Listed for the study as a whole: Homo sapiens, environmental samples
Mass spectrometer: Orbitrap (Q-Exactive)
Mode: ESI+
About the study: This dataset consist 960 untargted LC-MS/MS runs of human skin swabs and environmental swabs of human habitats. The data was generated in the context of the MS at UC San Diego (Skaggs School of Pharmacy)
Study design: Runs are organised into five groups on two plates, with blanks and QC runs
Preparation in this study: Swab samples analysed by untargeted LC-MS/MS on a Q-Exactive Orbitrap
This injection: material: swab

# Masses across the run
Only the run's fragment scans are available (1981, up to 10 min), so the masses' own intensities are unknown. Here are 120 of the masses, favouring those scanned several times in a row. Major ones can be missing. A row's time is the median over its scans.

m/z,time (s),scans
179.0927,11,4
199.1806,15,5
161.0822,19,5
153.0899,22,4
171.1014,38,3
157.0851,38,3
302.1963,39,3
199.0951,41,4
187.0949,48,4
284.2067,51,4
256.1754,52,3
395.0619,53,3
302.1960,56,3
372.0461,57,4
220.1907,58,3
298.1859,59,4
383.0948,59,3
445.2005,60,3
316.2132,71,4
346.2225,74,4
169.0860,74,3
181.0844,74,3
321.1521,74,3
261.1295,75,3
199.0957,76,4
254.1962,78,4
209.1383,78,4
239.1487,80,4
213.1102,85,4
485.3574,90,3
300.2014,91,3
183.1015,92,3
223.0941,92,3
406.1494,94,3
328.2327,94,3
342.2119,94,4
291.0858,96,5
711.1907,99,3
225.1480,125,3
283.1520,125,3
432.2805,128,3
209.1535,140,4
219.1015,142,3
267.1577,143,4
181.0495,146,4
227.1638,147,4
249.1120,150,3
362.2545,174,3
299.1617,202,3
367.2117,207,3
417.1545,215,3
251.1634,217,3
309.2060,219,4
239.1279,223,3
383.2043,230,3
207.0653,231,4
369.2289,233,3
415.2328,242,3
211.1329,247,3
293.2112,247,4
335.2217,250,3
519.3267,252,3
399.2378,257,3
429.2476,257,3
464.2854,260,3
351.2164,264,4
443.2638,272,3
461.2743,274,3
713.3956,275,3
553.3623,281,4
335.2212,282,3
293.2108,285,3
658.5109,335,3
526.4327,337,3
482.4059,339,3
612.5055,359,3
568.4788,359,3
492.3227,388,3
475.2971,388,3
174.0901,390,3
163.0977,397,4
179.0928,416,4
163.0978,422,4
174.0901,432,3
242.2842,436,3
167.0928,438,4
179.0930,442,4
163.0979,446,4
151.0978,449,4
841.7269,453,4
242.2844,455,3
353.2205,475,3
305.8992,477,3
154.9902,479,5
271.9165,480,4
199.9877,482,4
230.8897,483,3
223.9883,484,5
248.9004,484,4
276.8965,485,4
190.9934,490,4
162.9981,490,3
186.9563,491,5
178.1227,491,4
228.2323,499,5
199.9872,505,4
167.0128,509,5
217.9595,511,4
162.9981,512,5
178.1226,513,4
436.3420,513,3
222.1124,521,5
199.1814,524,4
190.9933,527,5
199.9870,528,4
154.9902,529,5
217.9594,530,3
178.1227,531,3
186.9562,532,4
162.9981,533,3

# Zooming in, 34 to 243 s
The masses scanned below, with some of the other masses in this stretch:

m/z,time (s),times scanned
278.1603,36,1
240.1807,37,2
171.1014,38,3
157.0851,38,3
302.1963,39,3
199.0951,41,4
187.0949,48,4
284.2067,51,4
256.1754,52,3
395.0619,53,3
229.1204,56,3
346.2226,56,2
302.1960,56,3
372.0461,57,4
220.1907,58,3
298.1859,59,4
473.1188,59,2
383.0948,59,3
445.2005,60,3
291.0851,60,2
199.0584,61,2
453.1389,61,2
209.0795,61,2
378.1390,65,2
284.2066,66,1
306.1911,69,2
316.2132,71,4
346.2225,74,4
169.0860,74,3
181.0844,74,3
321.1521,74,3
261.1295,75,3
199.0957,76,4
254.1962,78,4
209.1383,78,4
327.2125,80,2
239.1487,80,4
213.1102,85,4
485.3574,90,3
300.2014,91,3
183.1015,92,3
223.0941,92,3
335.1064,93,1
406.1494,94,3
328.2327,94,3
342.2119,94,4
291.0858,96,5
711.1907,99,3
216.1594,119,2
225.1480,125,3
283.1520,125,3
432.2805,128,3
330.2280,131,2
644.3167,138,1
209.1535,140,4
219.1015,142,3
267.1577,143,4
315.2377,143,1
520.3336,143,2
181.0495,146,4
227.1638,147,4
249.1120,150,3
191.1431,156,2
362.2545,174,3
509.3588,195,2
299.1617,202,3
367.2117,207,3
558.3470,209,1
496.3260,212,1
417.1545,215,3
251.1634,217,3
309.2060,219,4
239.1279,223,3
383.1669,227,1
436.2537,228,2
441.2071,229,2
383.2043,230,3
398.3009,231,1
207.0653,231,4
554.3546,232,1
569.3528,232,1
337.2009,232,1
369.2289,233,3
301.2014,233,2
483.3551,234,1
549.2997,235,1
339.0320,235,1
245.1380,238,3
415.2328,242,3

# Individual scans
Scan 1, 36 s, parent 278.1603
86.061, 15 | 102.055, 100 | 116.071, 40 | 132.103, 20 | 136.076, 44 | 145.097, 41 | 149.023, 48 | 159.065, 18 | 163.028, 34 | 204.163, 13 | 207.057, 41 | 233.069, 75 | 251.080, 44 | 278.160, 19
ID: Precursor loses C6H10O4 to 132.103. By mass alone: 145.097 C6H13N2O2+, 116.071 C5H10NO2+, 102.055 C4H8NO2+. No formula scored well. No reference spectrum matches.

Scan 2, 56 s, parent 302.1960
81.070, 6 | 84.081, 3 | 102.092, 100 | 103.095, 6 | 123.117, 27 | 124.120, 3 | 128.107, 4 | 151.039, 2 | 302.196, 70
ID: Tentatively CC1(C)CC(OC(=O)CCC(=O)O)CC(C)(C)N1CCO (C15H27NO5, [M+H]+).
Annotated peaks:
  302.196 precursor
  123.117 C9H15+
  102.092 C5H12NO+
  81.070 C6H9+
Possible structures for C15H27NO5 [M+H]+ (probability):
  CC1(C)CC(OC(=O)CCC(=O)O)CC(C)(C)N1CCO: 0.66
  CC1(C)CC(O)CC(C)(C)N1CCOC(=O)CCC(=O)O: 0.05
  CCON1C(C)(C)CC(OC(=O)CCC(=O)O)CC1(C)C: 0.04
  CC(O)N1C(C)(C)CC(OC(=O)CCC(=O)O)CC1(C)C: 0.03
  not listed: 0.22

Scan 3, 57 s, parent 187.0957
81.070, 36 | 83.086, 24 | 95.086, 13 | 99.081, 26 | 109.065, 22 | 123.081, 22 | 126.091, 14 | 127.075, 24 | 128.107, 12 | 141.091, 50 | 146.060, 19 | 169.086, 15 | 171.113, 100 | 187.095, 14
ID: Ion C9H15O4+, likely [M+H]+ of C9H14O4; structure open. A better scan would help confirm this.
Annotated peaks:
  187.095 precursor
  169.086 C9H13O3+ loss of H2O
  141.091 C8H13O2+ loss of CH2O2
  127.075 C7H11O2+ loss of C2H4O2
  123.081 C8H11O+ loss of CH2O2 + H2O
  109.065 C7H9O+ loss of C2H6O3
  99.081 C6H11O+ loss of C3H4O3
  95.086 C7H11+ loss of C2H4O4
  83.086 C6H11+
  81.070 C6H9+

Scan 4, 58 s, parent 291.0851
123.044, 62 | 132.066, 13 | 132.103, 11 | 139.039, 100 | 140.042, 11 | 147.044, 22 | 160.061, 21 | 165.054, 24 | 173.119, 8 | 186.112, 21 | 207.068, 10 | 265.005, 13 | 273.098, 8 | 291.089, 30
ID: Tentatively epicatechin, Oc1cc(O)c2c(c1)OC(c1ccc(O)c(O)c1)C(O)C2 or a related isomer (C15H14O6, [M+H]+).
Annotated peaks:
  291.089 precursor
  165.054 C9H9O3+
  147.044 C9H7O2+
  139.039 C7H7O3+
  123.044 C7H7O2+
Possible structures for C15H14O6 [M+H]+ (probability):
  epicatechin, Oc1cc(O)c2c(c1)OC(c1ccc(O)c(O)c1)C(O)C2: 0.48
  Oc1cc(O)c(CC2OC2c2ccc(O)c(O)c2)c(O)c1: 0.03
  not listed: 0.49

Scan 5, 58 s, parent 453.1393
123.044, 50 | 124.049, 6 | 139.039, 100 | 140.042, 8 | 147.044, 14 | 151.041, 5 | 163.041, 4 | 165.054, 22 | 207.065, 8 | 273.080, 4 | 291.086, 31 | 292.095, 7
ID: Tentatively Catechin 7-O-glucopyranoside, OCC1OC(Oc2cc(O)c3c(c2)OC(c2ccc(O)c(O)c2)C(O)C3)C(O)C(O)C1O or a related isomer (C21H24O11, [M+H]+). Likely class: Flavonoids.
Annotated peaks:
  291.086 C15H15O6+
  207.065 C11H11O4+
  165.054 C9H9O3+
  147.044 C9H7O2+
  139.039 C7H7O3+
  123.044 C7H7O2+

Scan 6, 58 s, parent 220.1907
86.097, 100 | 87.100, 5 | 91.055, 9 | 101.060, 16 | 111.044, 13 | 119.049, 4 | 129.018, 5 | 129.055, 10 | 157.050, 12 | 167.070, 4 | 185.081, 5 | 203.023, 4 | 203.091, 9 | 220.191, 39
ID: Ion formula C11H26NO3+; adduct and structure open. A better scan would help confirm this.
Annotated peaks:
  220.191 precursor
  101.060 C5H9O2+
  91.055 C7H7+
  86.097 C5H12N+

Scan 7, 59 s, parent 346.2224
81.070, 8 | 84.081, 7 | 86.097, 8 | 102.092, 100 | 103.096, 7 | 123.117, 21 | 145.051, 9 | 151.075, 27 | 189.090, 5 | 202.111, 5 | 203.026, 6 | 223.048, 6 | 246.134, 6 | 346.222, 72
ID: Ion C17H32NO6+, likely [M+H]+ of C17H31NO6; structure open. A better scan would help confirm this.
Annotated peaks:
  346.222 precursor
  246.134 C11H20NO5+
  151.075 C9H11O2+
  123.117 C9H15+
  102.092 C5H12NO+
  86.097 C5H12N+
  84.081 C5H10N+
  81.070 C6H9+
Possible structures for C17H31NO6 [M+H]+ (probability):
  CC1(C)CC(O)CC(C)(C)N1CCOC(=O)CCC(=O)OCCO (in silico): 0.15
  COC(=O)CC(OCCN1C(C)(C)CC(O)CC1(C)C)C(=O)OC: 0.04
  not listed: 0.81

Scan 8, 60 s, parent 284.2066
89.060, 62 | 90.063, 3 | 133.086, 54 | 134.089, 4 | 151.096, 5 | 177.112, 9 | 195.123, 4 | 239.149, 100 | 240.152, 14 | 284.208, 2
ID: Tentatively 3,6,9,12,15-Pentaoxaheptadecan-1-ol, CCOCCOCCOCCOCCOCCO (C12H26O6, [M+NH4]+).
Annotated peaks:
  284.208 precursor
  239.149 C10H23O6+ loss of C2H7N
  195.123 C8H19O5+ loss of C4H11NO
  151.096 C6H15O4+
  89.060 C4H9O2+
Possible structures for C12H26O6 [M+NH4]+ (probability):
  3,6,9,12,15-Pentaoxaheptadecan-1-ol, CCOCCOCCOCCOCCOCCO: 0.55
  not listed: 0.45

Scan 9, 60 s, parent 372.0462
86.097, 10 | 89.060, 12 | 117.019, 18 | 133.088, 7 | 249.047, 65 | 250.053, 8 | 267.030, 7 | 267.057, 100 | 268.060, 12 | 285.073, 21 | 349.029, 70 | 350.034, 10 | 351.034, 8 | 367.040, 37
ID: By mass alone: 89.060 C4H9O2+, 86.097 C5H12N+. No formula scored well. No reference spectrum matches.

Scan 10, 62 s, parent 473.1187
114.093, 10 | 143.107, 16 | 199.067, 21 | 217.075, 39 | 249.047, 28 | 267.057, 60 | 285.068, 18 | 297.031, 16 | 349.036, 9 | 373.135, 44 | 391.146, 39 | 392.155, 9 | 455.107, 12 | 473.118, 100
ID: Ranked ion formulas (unconfirmed): C14H27N4O10P2+ 0.35. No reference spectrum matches.

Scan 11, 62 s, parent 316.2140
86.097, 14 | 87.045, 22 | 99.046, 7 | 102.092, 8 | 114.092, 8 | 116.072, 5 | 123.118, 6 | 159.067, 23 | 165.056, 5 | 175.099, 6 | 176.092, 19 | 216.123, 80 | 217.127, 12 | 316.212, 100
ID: By mass alone: 114.092 C6H12NO+, 102.092 C5H12NO+, 86.097 C5H12N+. Commonly read as 86.097 (leucine or isoleucine immonium), though other structures fit. No formula scored well. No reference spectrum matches.

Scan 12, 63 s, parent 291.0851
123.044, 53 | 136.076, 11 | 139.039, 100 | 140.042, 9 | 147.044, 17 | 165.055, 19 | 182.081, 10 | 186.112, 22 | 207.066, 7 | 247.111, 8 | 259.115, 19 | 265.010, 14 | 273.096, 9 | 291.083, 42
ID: Tentatively epicatechin, Oc1cc(O)c2c(c1)OC(c1ccc(O)c(O)c1)C(O)C2 (C15H14O6, [M+H]+). A better scan would help confirm this.
Annotated peaks:
  207.066 C11H11O4+ loss of C4H4O2
  165.055 C9H9O3+
  147.044 C9H7O2+
  139.039 C7H7O3+
  123.044 C7H7O2+
Possible structures for C15H14O6 [M+H]+ (probability):
  epicatechin, Oc1cc(O)c2c(c1)OC(c1ccc(O)c(O)c1)C(O)C2: 0.56
  Oc1cc(O)c(CC2OC2c2ccc(O)c(O)c2)c(O)c1: 0.03
  2-(2,3-dihydroxyphenyl)-3,4-dihydro-2H-chromene-3,5,7-triol, Oc1cc(O)c2c(c1)OC(c1cccc(O)c1O)C(O)C2: 0.03
  not listed: 0.38

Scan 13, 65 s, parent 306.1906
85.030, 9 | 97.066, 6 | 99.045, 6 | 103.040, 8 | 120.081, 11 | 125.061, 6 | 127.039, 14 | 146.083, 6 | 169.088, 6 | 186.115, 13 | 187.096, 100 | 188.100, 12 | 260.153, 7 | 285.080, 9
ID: Ion formula probably C14H28NO6+. This spectrum alone may not be enough to confirm it.
Annotated peaks:
  187.096 C9H15O4+
  127.039 C6H7O3+
  125.061 C7H9O2+
  99.045 C5H7O2+

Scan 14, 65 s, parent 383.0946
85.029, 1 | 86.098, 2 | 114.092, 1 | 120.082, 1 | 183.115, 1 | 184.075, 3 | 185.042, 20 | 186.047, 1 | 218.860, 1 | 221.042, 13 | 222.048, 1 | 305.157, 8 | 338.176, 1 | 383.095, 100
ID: [M+Na]+ of C15H20O10; probably Benzoic acid + 1O, 2MeO, O-Hex, COc1cc(C(=O)OC2OC(CO)C(O)C(O)C2O)cc(OC)c1O or a near isomer. Likely class: Tannins.
Annotated peaks:
  383.095 precursor
  221.042 C9H10NaO5+
  185.042 C6H10NaO5+
  85.029 C4H5O2+
Possible structures for C15H20O10 [M+Na]+ (probability):
  Benzoic acid + 1O, 2MeO, O-Hex, COc1cc(C(=O)OC2OC(CO)C(O)C(O)C2O)cc(OC)c1O: 0.13
  Glucosyringic acid, COc1cc(C(=O)O)cc(OC)c1OC1OC(CO)C(O)C(O)C1O: 0.04
  not listed: 0.83

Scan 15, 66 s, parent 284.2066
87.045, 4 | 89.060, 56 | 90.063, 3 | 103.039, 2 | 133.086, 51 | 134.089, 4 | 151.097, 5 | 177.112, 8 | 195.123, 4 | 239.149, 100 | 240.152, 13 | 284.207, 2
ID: Tentatively 3,6,9,12,15-Pentaoxaheptadecan-1-ol, CCOCCOCCOCCOCCOCCO (C12H26O6, [M+NH4]+). Likely class: Organooxygen compounds.
Annotated peaks:
  284.207 precursor
  239.149 C10H23O6+ loss of C2H7N
  151.097 C6H15O4+
  89.060 C4H9O2+
Possible structures for C12H26O6 [M+NH4]+ (probability):
  3,6,9,12,15-Pentaoxaheptadecan-1-ol, CCOCCOCCOCCOCCOCCO: 0.55
  not listed: 0.45

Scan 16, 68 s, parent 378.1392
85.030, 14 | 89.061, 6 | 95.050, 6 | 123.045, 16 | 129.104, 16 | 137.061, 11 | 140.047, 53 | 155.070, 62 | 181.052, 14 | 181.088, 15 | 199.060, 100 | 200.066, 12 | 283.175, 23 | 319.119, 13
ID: [M+NH4]+ of C15H20O10; probably Glucosyringic acid, COc1cc(C(=O)O)cc(OC)c1OC1OC(CO)C(O)C(O)C1O or a near isomer. Likely class: Tannins.
Annotated peaks:
  199.060 C9H11O5+
  181.088 C13H11N+•
  181.052 C12H7NO+•
  155.070 C8H11O3+
  140.047 C7H8O3+•
  137.061 C8H9O2+
  95.050 C6H7O+
  89.061 C4H9O2+
Possible structures for C15H20O10 [M+NH4]+ (probability):
  Glucosyringic acid, COc1cc(C(=O)O)cc(OC)c1OC1OC(CO)C(O)C(O)C1O: 0.38
  Benzoic acid + 1O, 2MeO, O-Hex, COc1cc(C(=O)OC2OC(CO)C(O)C(O)C2O)cc(OC)c1O: 0.12
  not listed: 0.50

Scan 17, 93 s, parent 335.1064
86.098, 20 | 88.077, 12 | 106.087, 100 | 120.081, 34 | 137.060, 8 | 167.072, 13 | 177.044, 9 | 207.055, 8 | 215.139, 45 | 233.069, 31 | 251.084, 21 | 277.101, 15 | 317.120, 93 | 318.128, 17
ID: By mass alone: 120.081 C8H10N+, 106.087 C4H12NO2+, 88.077 C4H10NO+. Commonly read as 120.081 (phenylalanine immonium), though other structures fit. No formula scored well. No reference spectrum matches.

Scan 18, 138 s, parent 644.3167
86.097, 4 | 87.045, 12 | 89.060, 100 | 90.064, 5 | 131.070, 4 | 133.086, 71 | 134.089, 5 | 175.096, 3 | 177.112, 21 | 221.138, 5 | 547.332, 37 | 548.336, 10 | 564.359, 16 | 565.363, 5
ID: Tentatively O=S(=O)(O)OCCOCCOCCOCCOCCOCCOCCOCCOCCOCCOCCOCCO (C24H50O16S, [M+NH4]+).
Annotated peaks:
  547.332 C24H51O13+ loss of H3NO3S
  221.138 C10H21O5+
  89.060 C4H9O2+
  87.045 C4H7O2+
Possible structures for C24H50O16S [M+NH4]+ (probability):
  O=S(=O)(O)OCCOCCOCCOCCOCCOCCOCCOCCOCCOCCOCCOCCO: 0.64
  not listed: 0.36

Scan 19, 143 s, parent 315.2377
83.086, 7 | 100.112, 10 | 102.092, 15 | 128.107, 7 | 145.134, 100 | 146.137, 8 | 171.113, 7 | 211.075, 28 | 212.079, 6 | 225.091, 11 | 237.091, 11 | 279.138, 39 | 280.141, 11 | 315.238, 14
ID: By mass alone: 102.092 C5H12NO+, 100.112 C6H14N+, 83.086 C6H11+. No formula scored well. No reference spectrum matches.

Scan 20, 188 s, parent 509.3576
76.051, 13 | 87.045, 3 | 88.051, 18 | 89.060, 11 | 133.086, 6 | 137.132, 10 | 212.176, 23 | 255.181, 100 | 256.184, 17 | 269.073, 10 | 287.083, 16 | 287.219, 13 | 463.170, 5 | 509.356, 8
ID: The ion at 255.181 would be the monomer if this is a proton-bound dimer. By mass alone: 137.132 C10H17+, 89.060 C4H9O2+. No formula scored well. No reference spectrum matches.

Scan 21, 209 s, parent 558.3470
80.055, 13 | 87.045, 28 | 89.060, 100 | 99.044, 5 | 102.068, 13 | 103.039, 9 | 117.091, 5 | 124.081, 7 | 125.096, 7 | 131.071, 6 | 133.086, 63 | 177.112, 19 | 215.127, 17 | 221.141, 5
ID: Ion C25H52NO12+, likely [M+NH4]+ of C25H48O12; structure open. A better scan would help confirm this.
Annotated peaks:
  215.127 C11H19O4+
  131.071 C6H11O3+
  125.096 C8H13O+
  117.091 C6H13O2+
  103.039 C4H7O3+
  99.044 C5H7O2+
  89.060 C4H9O2+
  87.045 C4H7O2+
Possible structures for C25H48O12 [M+NH4]+ (probability):
  O=C(O)CCCCCCCC(=O)OCCOCCOCCOCCOCCOCCOCCOCCO (in silico): 0.07
  O=C(CCCCCCCC(=O)OCCOCCOCCOCCO)OCCOCCOCCOCCO (in silico): 0.03
  not listed: 0.90

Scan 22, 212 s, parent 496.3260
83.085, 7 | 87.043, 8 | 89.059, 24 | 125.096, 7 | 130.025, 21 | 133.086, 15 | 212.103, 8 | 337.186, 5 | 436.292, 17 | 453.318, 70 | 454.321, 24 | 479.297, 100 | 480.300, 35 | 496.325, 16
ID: By mass alone: 89.059 C4H9O2+, 87.043 C4H7O2+, 83.085 C6H11+. Commonly read as 89.059 (polyethylene glycol unit), though other structures fit. No formula scored well. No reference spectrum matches.

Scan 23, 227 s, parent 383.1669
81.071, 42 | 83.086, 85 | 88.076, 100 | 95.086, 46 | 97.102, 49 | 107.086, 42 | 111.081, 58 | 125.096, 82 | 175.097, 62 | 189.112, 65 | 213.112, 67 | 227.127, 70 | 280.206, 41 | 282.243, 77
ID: By mass alone: 111.081 C7H11O+, 107.086 C8H11+, 97.102 C7H13+, 95.086 C7H11+, 88.076 C4H10NO+, 83.086 C6H11+, 81.071 C6H9+. No formula scored well. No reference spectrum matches.

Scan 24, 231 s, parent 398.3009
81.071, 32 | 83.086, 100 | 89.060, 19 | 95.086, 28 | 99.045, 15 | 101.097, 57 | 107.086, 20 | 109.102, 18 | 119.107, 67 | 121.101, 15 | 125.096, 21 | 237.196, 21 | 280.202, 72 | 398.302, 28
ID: By mass alone: 121.101 C9H13+, 119.107 C6H15O2+, 109.102 C8H13+, 107.086 C8H11+, 101.097 C6H13O+, 99.045 C5H7O2+, 95.086 C7H11+, 89.060 C4H9O2+, 83.086 C6H11+, 81.071 C6H9+. Commonly read as 89.060 (polyethylene glycol unit), though other structures fit. Ranked ion formulas (unconfirmed): C21H40N3O4+ 0.42. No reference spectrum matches.

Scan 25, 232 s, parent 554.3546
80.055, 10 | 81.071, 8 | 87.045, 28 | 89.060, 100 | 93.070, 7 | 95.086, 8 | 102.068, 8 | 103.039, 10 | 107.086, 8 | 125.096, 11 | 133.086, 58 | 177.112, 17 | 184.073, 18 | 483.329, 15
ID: Ranked ion formulas (unconfirmed): C26H52NO11+ 0.51. If C26H52NO11+: peaks explained: 125.096 C8H13O+, 107.086 C8H11+, 103.039 C4H7O3+, 95.086 C7H11+, 93.070 C7H9+, 89.060 C4H9O2+, 87.045 C4H7O2+, 81.071 C6H9+. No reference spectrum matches.

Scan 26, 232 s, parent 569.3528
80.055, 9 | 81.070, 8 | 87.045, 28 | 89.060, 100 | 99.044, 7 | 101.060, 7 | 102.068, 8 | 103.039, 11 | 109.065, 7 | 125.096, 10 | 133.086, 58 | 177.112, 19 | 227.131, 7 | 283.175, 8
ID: Ion formula probably C40H45N2O+. This ion alone may not settle the call. Much of the strong signal is not assigned to this ion.

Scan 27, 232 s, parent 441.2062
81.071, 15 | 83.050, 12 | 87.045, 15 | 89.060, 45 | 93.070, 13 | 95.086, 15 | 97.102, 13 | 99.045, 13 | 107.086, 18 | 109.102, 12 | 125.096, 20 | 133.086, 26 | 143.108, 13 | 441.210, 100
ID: By mass alone: 109.102 C8H13+, 107.086 C8H11+, 99.045 C5H7O2+, 97.102 C7H13+, 95.086 C7H11+, 93.070 C7H9+, 89.060 C4H9O2+, 87.045 C4H7O2+, 83.050 C5H7O+, 81.071 C6H9+. Commonly read as 89.060 (polyethylene glycol unit), though other structures fit. No formula scored well. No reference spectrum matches.

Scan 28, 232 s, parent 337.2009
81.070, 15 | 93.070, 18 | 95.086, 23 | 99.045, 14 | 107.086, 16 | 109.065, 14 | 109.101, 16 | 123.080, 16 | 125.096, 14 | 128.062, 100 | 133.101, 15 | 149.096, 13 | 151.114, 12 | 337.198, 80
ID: Ranked ion formulas (unconfirmed): C19H29O5+ 0.69. If C19H29O5+: fragments: 149.096 C10H13O+, 125.096 C8H13O+, 123.080 C8H11O+, 109.101 C8H13+, 109.065 C7H9O+, 107.086 C8H11+, 99.045 C5H7O2+, 95.086 C7H11+, 93.070 C7H9+, 81.070 C6H9+. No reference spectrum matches.

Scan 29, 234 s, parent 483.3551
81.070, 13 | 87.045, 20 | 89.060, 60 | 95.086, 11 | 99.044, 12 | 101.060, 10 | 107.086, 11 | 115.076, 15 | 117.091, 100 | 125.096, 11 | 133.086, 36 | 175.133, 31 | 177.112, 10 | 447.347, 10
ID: Tentatively PPG (8), CC(O)COC(C)COC(C)COC(C)COC(C)COC(C)COC(C)COC(C)CO or a related isomer (C24H50O9, [M+H]+). A better scan would help confirm this.
Annotated peaks:
  175.133 C9H19O3+
  125.096 C8H13O+
  117.091 C6H13O2+
  115.076 C6H11O2+
  107.086 C8H11+
  101.060 C5H9O2+
  99.044 C5H7O2+
  95.086 C7H11+
  89.060 C4H9O2+
  87.045 C4H7O2+
  81.070 C6H9+
Possible structures for C24H50O9 [M+H]+ (probability):
  PPG (8), CC(O)COC(C)COC(C)COC(C)COC(C)COC(C)COC(C)COC(C)CO: 0.39
  not listed: 0.61

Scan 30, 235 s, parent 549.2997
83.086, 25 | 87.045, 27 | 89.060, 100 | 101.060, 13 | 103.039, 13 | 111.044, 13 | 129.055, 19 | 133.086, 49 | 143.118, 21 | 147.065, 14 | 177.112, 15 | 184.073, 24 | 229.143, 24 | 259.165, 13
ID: By mass alone: 103.039 C4H7O3+, 101.060 C5H9O2+, 89.060 C4H9O2+, 87.045 C4H7O2+, 83.086 C6H11+. Commonly read as 89.060 (polyethylene glycol unit), though other structures fit. Ranked ion formulas (unconfirmed): C29H45N2O6S+ 0.27. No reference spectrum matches.

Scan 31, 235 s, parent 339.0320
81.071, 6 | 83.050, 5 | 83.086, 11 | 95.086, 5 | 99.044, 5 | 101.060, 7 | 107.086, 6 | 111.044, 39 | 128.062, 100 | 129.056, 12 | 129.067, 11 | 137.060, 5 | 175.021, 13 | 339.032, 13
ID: By mass alone: 111.044 C6H7O2+, 107.086 C8H11+, 101.060 C5H9O2+, 95.086 C7H11+, 83.086 C6H11+. No formula scored well. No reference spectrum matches.

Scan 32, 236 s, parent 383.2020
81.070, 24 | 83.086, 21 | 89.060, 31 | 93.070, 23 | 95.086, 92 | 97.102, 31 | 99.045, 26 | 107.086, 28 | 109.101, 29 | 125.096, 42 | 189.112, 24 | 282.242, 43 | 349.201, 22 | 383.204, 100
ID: By mass alone: 109.101 C8H13+, 107.086 C8H11+, 99.045 C5H7O2+, 97.102 C7H13+, 95.086 C7H11+, 93.070 C7H9+, 89.060 C4H9O2+, 83.086 C6H11+, 81.070 C6H9+. Commonly read as 89.060 (polyethylene glycol unit), though other structures fit. No formula scored well. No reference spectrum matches.

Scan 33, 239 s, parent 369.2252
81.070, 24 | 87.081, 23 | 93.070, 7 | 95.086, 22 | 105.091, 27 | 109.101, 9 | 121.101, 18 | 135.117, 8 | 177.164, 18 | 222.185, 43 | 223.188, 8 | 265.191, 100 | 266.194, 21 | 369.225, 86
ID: By mass alone: 135.117 C10H15+, 121.101 C9H13+, 109.101 C8H13+, 105.091 C5H13O2+, 95.086 C7H11+, 93.070 C7H9+, 87.081 C5H11O+, 81.070 C6H9+. No formula scored well. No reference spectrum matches.

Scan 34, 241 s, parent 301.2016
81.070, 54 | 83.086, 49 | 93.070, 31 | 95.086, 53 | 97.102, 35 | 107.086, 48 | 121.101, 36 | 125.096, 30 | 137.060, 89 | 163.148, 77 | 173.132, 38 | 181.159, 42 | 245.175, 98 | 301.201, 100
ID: Ion C16H29O5+, likely [M+H]+ of C16H28O5; structure open.
Annotated peaks:
  301.201 precursor
  245.175 C13H25O4+ loss of C3H4O
  181.159 C12H21O+
  173.132 C13H17+
  163.148 C12H19+
  137.060 C8H9O2+
  125.096 C8H13O+
  121.101 C9H13+
  107.086 C8H11+
  97.102 C7H13+
  95.086 C7H11+
  93.070 C7H9+
  83.086 C6H11+
  81.070 C6H9+
Possible structures for C16H28O5 [M+H]+ (probability):
  13-(oxiran-2-ylmethoxy)-13-oxotridecanoic acid, O=C(O)CCCCCCCCCCCC(=O)OCC1CO1: 0.13
  3-hydroxy-1,5-dioxacyclooctadecane-6,18-dione, O=C1CCCCCCCCCCCC(=O)OCC(O)CO1: 0.06
  not listed: 0.81

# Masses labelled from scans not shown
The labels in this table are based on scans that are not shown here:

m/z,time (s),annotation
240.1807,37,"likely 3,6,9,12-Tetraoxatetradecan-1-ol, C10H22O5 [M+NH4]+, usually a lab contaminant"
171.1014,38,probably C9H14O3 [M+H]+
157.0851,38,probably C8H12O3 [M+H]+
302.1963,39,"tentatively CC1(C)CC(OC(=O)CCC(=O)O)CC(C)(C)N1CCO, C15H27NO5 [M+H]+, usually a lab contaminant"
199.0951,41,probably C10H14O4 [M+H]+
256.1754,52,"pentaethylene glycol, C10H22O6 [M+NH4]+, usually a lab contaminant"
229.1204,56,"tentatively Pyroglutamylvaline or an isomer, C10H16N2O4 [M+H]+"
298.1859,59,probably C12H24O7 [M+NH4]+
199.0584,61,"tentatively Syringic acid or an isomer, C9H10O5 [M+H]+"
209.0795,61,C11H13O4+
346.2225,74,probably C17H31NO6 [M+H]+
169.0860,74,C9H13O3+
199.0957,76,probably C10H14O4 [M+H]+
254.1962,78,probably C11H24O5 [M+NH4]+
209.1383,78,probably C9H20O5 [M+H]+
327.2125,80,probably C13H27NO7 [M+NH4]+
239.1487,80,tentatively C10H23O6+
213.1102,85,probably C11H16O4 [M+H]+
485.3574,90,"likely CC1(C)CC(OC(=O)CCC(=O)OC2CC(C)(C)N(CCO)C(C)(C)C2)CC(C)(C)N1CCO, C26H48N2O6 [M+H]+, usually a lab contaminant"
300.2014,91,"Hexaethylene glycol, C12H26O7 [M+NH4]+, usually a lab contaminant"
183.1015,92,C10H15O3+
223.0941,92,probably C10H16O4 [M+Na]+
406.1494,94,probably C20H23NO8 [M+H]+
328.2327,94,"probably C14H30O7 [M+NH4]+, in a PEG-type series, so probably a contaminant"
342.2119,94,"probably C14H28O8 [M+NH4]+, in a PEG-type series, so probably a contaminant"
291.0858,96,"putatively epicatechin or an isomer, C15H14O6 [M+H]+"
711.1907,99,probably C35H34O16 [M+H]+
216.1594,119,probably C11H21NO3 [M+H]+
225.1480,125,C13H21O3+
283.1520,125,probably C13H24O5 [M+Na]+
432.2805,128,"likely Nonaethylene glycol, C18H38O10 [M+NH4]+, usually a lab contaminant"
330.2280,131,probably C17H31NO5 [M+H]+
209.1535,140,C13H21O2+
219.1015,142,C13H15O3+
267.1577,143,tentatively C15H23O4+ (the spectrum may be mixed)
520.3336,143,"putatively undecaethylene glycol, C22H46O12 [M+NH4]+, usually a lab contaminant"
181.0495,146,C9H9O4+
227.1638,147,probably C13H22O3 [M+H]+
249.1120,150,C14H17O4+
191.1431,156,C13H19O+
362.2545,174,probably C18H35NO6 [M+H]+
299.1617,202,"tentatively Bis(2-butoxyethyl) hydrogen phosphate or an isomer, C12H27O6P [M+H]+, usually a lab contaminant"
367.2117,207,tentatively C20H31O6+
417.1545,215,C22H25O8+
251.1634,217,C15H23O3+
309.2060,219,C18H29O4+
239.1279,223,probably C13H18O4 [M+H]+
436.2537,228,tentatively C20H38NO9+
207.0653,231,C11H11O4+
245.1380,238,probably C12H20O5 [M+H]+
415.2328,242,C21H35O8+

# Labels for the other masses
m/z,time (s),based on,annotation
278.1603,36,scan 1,unlabelled
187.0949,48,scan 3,probably C9H14O4 [M+H]+
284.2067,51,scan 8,"tentatively 3,6,9,12,15-Pentaoxaheptadecan-1-ol, C12H26O6 [M+NH4]+, usually a lab contaminant"
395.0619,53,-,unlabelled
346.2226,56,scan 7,probably C17H31NO6 [M+H]+
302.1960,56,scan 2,"tentatively CC1(C)CC(OC(=O)CCC(=O)O)CC(C)(C)N1CCO, C15H27NO5 [M+H]+, usually a lab contaminant"
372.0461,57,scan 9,unlabelled
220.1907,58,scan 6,probably C11H26NO3+
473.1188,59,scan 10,unlabelled
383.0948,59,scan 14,"likely Benzoic acid + 1O, 2MeO, O-Hex or an isomer, C15H20O10 [M+Na]+"
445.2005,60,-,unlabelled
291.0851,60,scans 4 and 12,"tentatively epicatechin or an isomer, C15H14O6 [M+H]+"
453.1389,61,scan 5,"tentatively Catechin 7-O-glucopyranoside or an isomer, C21H24O11 [M+H]+"
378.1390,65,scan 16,"likely Glucosyringic acid or an isomer, C15H20O10 [M+NH4]+"
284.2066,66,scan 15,"tentatively 3,6,9,12,15-Pentaoxaheptadecan-1-ol, C12H26O6 [M+NH4]+, usually a lab contaminant"
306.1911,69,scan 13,tentatively C14H28NO6+
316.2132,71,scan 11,unlabelled
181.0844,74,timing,probably [M+H-H2O]+ of the molecule that gives 199.0957 (C10H14O4)
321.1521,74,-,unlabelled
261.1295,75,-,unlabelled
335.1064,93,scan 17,unlabelled
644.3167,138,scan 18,"tentatively O=S(=O)(O)OCCOCCOCCOCCOCCOCCOCCOCCOCCOCCOCCOCCO, C24H50O16S [M+NH4]+, usually a lab contaminant"
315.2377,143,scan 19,unlabelled
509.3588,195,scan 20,unlabelled
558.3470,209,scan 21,probably C25H48O12 [M+NH4]+
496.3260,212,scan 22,unlabelled
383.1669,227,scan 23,unlabelled
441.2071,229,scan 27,unlabelled
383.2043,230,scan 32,unlabelled
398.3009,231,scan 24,unlabelled
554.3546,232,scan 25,unlabelled
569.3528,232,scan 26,tentatively C40H45N2O+ (the spectrum may be mixed)
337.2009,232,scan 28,unlabelled
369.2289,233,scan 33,unlabelled
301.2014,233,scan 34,probably C16H28O5 [M+H]+
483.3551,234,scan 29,"tentatively PPG (8) or an isomer, C24H50O9 [M+H]+, usually a lab contaminant"
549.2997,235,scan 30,unlabelled
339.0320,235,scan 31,unlabelled

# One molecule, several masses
- At 76 s, 2 masses probably come from one molecule, C10H14O4: 199.0957 [M+H]+ and 181.0844 [M+H-H2O]+.